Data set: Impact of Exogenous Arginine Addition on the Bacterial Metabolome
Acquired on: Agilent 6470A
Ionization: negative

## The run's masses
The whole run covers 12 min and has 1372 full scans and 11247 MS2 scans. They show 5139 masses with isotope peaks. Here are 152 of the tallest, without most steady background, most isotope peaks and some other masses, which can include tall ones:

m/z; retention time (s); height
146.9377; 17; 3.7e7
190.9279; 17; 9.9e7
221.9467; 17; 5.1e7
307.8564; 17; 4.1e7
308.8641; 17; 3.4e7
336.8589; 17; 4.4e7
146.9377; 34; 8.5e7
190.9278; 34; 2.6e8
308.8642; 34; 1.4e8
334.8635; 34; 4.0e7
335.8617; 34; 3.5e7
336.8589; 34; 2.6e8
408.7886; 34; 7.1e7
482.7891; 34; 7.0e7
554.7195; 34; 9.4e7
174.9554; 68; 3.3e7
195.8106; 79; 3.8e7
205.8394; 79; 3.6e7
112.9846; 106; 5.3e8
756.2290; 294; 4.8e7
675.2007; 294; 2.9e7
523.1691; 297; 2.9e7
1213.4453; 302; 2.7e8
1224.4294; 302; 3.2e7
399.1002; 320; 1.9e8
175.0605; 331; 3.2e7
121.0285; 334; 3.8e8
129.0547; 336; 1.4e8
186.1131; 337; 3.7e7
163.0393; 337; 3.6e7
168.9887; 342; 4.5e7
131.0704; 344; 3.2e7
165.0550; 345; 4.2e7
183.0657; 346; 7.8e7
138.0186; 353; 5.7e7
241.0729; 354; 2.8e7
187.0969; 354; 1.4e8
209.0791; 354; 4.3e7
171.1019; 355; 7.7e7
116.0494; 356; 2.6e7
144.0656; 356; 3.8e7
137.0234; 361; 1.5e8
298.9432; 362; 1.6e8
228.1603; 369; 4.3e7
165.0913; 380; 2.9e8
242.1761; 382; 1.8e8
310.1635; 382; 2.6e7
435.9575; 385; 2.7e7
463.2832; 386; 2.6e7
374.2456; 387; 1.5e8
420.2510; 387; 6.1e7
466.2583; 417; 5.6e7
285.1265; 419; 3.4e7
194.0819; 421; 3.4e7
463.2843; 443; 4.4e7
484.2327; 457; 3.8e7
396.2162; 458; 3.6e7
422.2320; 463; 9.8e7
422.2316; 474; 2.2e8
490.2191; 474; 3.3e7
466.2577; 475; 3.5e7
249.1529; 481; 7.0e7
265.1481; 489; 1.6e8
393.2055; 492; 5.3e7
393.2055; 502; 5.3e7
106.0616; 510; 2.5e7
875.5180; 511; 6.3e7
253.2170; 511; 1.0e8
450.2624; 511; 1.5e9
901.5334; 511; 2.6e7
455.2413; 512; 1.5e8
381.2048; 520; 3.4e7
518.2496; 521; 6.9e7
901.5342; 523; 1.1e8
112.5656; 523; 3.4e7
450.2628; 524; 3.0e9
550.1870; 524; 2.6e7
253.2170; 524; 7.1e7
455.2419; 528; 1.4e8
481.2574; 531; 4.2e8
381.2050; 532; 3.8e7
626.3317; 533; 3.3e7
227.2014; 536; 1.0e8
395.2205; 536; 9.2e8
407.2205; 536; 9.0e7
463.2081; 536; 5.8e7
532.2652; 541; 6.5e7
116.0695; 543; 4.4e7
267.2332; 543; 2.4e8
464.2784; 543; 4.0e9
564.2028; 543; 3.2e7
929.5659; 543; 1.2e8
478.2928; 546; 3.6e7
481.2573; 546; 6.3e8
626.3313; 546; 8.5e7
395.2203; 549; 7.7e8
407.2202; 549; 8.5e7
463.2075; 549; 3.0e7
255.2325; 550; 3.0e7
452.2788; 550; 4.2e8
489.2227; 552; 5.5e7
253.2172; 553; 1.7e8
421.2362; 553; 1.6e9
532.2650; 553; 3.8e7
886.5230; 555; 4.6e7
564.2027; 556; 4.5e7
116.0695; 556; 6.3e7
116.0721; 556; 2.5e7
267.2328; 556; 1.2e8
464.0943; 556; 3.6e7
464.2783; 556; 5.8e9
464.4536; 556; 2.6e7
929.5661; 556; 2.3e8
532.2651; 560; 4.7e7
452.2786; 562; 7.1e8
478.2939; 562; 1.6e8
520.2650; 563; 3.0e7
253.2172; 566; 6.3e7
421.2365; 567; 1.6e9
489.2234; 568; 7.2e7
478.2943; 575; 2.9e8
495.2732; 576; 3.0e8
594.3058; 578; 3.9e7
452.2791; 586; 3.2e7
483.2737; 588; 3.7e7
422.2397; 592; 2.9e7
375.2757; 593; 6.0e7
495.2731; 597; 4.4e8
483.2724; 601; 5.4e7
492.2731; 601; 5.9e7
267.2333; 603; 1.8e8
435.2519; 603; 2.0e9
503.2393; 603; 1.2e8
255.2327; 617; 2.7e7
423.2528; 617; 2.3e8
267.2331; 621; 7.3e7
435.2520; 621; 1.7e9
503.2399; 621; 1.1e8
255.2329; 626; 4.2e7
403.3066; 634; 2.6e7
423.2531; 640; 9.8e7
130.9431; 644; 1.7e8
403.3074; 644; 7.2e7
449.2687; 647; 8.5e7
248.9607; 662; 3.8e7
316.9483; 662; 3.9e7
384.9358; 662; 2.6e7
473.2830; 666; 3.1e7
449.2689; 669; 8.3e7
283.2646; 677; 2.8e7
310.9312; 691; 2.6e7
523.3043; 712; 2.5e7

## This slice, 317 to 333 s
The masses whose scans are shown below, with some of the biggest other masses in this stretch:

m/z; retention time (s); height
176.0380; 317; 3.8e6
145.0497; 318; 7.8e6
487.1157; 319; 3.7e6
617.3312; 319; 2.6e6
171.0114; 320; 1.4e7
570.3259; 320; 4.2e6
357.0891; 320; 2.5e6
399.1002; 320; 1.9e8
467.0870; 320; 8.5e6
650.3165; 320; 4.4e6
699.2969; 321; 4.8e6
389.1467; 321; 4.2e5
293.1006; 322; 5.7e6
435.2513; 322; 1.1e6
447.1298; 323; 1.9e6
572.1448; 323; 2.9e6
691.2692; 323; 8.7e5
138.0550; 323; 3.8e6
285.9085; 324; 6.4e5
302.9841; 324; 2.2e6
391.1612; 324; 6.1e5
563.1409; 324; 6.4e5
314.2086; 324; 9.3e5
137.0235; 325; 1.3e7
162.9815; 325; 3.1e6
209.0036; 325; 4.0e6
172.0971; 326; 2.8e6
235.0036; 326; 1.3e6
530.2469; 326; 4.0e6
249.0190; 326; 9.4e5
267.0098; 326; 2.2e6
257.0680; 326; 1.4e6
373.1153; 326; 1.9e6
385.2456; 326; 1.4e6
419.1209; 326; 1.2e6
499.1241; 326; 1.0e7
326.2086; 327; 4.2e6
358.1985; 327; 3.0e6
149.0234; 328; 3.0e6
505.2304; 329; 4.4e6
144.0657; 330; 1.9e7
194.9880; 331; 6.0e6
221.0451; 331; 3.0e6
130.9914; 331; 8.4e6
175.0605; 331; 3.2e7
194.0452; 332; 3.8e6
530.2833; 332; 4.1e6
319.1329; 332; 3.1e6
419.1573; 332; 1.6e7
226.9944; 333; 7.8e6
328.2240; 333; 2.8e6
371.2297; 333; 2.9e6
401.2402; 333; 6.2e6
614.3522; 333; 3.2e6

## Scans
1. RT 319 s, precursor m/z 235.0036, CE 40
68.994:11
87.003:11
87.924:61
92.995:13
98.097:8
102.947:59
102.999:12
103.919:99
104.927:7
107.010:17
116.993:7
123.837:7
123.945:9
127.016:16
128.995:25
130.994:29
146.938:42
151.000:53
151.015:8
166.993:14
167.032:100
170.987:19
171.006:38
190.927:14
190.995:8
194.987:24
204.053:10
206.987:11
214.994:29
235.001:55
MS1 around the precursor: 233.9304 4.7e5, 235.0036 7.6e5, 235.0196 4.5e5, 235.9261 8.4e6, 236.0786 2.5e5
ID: Ion formula C6H4F5O4-; adduct and structure open. Some main peaks are unassigned, so the spectrum may be mixed. The spectrum may be mixed.

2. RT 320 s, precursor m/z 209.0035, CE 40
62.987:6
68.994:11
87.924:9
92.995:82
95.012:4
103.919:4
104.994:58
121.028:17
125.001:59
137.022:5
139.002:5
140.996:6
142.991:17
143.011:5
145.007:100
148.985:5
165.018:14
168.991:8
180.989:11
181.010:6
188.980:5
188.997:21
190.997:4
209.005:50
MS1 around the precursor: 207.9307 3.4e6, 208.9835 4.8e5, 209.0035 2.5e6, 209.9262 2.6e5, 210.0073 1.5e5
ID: Tentative composition C5H3F6O2-.
Peak assignments: 62.987: CFO2- | 68.994: CF3- | 92.995: C3F3- | 104.994: C4F3- | 125.001: C4HF4- | 140.996: C4HF4O- | 142.991: C4F5- | 143.011: C4H3F4O- | 145.007: C4H2F5- | 188.997: C5H2F5O2- | 209.005: precursor

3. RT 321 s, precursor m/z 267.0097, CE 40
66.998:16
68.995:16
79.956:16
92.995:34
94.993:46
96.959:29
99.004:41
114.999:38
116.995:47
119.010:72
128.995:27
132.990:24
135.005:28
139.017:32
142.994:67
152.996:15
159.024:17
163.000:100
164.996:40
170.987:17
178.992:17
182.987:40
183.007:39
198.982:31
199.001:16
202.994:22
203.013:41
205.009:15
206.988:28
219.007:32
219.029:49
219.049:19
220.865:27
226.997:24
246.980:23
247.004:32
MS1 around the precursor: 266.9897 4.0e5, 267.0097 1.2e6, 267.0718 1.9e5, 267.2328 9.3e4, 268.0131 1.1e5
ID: Mass differences fit C2H4O2 to 206.988, CH2O2 + H2O to 202.994. No formula scored well. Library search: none.

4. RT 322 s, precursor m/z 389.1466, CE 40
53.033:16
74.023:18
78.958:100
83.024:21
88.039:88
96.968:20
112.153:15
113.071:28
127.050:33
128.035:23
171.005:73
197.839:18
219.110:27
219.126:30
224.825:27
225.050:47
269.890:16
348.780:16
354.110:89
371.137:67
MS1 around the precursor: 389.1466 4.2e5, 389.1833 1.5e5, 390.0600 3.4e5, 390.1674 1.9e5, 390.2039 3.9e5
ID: No formula scored well. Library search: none.

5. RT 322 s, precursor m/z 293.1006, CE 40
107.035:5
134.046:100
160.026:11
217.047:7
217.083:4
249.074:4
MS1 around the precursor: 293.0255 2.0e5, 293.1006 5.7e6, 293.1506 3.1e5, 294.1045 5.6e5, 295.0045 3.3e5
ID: Likely formula C11H14N6O4 ([M-H]-, ion C11H13N6O4-). Likely class: Carboxylic acids and derivatives.
Peak assignments: 134.046: C5H4N5- | 217.047: C8H5N6O2- | 217.083: C9H9N6O-
Ranked candidates for C11H14N6O4 [M-H]-: COC(=O)C(NC(=O)Nc1ncnc2nc[nH]c12)C(C)O (in silico) 0.22 | other 0.78

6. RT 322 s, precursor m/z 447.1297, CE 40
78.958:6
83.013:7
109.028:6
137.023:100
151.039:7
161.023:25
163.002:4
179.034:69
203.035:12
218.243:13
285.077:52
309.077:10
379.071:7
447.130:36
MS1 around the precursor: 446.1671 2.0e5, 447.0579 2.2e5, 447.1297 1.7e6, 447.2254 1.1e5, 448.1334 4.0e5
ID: Likely formula C22H24O10 ([M-H]-, ion C22H23O10-).
Peak assignments: 83.013: C4H3O2- | 109.028: C6H5O2- | 137.023: C7H5O3- | 151.039: C8H7O3- | 161.023: C9H5O3- | 179.034: C9H7O4- | 447.130: precursor

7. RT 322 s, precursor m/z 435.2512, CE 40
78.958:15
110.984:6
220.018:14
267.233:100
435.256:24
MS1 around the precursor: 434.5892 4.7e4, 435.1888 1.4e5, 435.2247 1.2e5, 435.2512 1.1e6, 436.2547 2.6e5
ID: Tentative composition C21H40O7P-. This scan alone may not settle the call.

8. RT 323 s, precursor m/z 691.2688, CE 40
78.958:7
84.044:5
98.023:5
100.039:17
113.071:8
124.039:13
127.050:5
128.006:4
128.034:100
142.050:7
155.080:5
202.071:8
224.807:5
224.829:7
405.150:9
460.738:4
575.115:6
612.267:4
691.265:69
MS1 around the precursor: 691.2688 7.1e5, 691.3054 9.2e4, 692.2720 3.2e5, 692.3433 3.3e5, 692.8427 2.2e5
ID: No formula scored well. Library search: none.

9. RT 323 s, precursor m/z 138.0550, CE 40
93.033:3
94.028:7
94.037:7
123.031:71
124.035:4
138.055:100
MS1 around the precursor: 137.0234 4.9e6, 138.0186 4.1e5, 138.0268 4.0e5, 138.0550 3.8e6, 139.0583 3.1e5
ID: Likely formula C7H9NO2 ([M-H]-, ion C7H8NO2-).
Peak assignments: 93.033: C6H5O- | 94.028: C5H4NO- | 123.031: C6H5NO2-• | 138.055: precursor

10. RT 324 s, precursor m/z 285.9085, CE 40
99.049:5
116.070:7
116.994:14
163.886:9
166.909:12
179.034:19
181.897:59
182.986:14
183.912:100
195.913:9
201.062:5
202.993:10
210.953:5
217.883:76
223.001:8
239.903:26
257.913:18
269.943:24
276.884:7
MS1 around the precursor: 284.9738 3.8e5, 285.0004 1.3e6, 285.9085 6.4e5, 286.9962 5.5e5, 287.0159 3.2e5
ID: Likely inorganic or metal-containing ion.

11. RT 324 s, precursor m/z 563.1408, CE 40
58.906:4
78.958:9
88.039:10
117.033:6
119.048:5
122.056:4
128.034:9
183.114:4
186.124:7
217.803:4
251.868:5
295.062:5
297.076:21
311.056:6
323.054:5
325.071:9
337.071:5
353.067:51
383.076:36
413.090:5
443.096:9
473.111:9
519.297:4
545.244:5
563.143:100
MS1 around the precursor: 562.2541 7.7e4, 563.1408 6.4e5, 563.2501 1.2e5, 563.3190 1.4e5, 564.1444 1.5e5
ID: Mass differences fit C6H12O6 to 383.076. No formula scored well. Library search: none.

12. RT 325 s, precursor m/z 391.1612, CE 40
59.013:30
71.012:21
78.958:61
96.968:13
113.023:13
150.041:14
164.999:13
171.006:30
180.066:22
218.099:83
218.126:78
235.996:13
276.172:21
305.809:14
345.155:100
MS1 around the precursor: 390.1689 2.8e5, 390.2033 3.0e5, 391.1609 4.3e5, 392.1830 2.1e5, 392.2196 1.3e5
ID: Tentative composition C16H24N4NaO6-. This ion alone may not settle the call. The spectrum may be mixed.
Peak assignments: 59.013: C2H3O2- | 71.012: C3H3O2- | 113.023: C5H5O3- | 180.066: C9H10NO3- | 218.099: C7H17NNaO5- | 218.126: C10H17N3NaO-

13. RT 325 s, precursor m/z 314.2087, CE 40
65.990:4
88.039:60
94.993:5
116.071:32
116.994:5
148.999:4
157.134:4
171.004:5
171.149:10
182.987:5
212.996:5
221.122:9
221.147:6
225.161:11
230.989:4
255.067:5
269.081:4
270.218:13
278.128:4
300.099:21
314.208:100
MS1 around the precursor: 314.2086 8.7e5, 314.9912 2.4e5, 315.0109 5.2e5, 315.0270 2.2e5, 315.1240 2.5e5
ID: Tentative composition C15H28N3O4-.
Peak assignments: 88.039: C3H6NO2- | 116.071: C5H10NO2- | 116.994: C2HN2O4- | 157.134: C8H17N2O- | 171.149: C9H19N2O- | 225.161: C12H21N2O2- | 270.218: C14H28N3O2- | 314.208: precursor
Ranked candidates for C15H29N3O4 [M-H]-: Leu-Leu-Ala, CC(C)CC(N)C(=O)NC(CC(C)C)C(=O)NC(C)C(=O)O 0.20 | Leu-Ile-Ala, CCC(C)C(NC(=O)C(N)CC(C)C)C(=O)NC(C)C(=O)O 0.16 | Ile-Ile-Ala, CCC(C)C(N)C(=O)NC(C(=O)NC(C)C(=O)O)C(C)CC 0.10 | CC(C)C(N)C(=O)NC(C(=O)NC(C(=O)O)C(C)C)C(C)C 0.08 | Ile-Leu-Ala, CCC(C)C(N)C(=O)NC(CC(C)C)C(=O)NC(C)C(=O)O 0.04 | other 0.42

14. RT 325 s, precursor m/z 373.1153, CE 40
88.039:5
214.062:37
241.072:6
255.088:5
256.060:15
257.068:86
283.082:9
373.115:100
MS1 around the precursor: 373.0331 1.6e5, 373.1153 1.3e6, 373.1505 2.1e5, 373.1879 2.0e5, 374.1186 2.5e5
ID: Likely formula C17H18N4O6 ([M-H]-, ion C17H17N4O6-).
Peak assignments: 214.062: C11H8N3O2- | 241.072: C12H9N4O2- | 255.088: C13H11N4O2- | 256.060: C14H10NO4- | 283.082: C14H11N4O3- | 373.115: precursor

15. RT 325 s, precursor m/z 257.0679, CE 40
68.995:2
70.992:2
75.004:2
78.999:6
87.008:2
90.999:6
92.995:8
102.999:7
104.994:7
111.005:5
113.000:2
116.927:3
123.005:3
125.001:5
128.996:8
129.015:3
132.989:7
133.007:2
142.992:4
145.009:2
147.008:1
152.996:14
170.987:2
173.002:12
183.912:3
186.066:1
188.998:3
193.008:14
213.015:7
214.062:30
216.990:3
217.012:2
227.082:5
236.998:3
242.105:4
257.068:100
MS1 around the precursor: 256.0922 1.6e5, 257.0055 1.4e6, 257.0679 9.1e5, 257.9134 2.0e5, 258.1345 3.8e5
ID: Mass differences fit HNCO to 214.062. No formula scored well. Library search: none. The spectrum may be mixed.

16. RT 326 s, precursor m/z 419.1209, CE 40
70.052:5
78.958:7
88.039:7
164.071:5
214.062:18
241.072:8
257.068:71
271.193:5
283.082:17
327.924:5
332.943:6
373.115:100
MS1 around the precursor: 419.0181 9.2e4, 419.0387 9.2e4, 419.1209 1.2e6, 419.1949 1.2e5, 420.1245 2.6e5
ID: Appears at about the same time as scan 14, and together they fit one molecule, C17H18N4O6, as [M-H]- there and [M+HCOO]- here. So this ion is probably C18H19N4O8-.
Peak assignments: 88.039: C3H6NO2- | 164.071: C9H10NO2- | 241.072: C12H9N4O2- | 257.068: C14H11NO4-• | 283.082: C14H11N4O3- | 373.115: C17H17N4O6-

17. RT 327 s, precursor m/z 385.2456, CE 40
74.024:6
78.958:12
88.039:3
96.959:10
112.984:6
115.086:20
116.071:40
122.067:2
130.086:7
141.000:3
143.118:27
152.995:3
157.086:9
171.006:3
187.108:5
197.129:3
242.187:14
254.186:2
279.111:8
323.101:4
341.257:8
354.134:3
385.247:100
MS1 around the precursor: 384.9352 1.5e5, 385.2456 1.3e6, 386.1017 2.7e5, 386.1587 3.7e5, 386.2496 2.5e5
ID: Ranked ion formulas (unconfirmed): C18H33N4O5- 0.28. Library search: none.

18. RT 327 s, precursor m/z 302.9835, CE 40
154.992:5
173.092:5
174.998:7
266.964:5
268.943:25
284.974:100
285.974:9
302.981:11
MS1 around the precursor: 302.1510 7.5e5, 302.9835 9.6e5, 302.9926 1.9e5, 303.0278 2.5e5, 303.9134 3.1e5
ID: Likely inorganic or metal-containing ion.

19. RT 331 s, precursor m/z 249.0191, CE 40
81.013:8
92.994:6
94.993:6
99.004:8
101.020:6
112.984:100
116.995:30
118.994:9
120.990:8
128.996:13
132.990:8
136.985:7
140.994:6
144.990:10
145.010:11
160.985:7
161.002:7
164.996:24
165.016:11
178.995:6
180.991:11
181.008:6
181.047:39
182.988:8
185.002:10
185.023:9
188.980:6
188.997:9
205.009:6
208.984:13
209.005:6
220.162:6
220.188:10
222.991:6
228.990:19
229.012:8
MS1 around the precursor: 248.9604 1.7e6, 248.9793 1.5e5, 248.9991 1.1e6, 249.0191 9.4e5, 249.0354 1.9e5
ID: No formula scored well. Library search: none. The spectrum may be mixed.

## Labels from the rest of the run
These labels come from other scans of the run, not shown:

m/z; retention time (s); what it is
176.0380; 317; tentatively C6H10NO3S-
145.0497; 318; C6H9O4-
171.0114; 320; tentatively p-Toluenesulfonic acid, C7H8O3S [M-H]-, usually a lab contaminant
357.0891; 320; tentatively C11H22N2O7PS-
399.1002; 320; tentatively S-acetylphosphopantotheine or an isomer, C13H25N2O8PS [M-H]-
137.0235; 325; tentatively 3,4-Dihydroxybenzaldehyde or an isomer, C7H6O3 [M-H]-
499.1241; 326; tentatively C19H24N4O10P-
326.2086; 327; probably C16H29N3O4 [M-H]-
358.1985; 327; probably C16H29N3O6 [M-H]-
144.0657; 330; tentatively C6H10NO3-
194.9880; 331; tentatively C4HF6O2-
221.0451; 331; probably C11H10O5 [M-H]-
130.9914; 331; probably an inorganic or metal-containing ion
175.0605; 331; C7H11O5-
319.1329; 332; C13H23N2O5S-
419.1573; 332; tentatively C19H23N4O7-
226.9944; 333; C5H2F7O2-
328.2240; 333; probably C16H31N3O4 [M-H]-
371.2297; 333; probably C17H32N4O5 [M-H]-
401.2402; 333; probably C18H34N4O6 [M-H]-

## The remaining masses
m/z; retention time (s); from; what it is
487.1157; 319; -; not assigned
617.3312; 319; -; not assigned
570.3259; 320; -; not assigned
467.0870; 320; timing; probably [M-H+HCOONa]- of the molecule that gives 399.1002 (tentatively S-acetylphosphopantotheine or an isomer)
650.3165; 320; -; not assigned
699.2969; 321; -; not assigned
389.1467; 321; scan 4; not assigned
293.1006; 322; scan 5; probably C11H14N6O4 [M-H]-
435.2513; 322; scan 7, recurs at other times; tentatively C21H40O7P- (perhaps background, or a peak's tail)
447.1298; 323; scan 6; probably C22H24O10 [M-H]-
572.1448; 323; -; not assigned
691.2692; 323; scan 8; not assigned
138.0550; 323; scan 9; probably C7H9NO2 [M-H]-
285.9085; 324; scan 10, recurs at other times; probably an inorganic or metal-containing ion (perhaps background, or a peak's tail)
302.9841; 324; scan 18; probably an inorganic or metal-containing ion
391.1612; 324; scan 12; tentatively C16H24N4NaO6- (the spectrum may be mixed)
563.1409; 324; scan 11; not assigned
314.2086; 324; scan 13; tentatively C15H28N3O4-
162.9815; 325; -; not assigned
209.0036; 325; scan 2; tentatively C5H3F6O2-
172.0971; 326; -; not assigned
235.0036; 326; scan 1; probably C6H4F5O4- (the spectrum may be mixed)
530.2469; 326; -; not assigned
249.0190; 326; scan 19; not assigned
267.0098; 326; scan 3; not assigned
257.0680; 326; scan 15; not assigned
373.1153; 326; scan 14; probably C17H18N4O6 [M-H]-
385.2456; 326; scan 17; not assigned
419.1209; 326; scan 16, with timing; probably [M+HCOO]- of the molecule that gives 373.1153 (C17H18N4O6)
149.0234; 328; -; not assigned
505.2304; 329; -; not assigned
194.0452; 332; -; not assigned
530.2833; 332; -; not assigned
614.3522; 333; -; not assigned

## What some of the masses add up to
- At 320 s, 2 masses probably come from one molecule, tentatively S-acetylphosphopantotheine or an isomer (C13H25N2O8PS): 399.1002 [M-H]- and 467.0870 [M-H+HCOONa]-.
- At 326 s, 2 masses probably come from one molecule, C17H18N4O6: 373.1153 [M-H]- and 419.1209 [M+HCOO]-.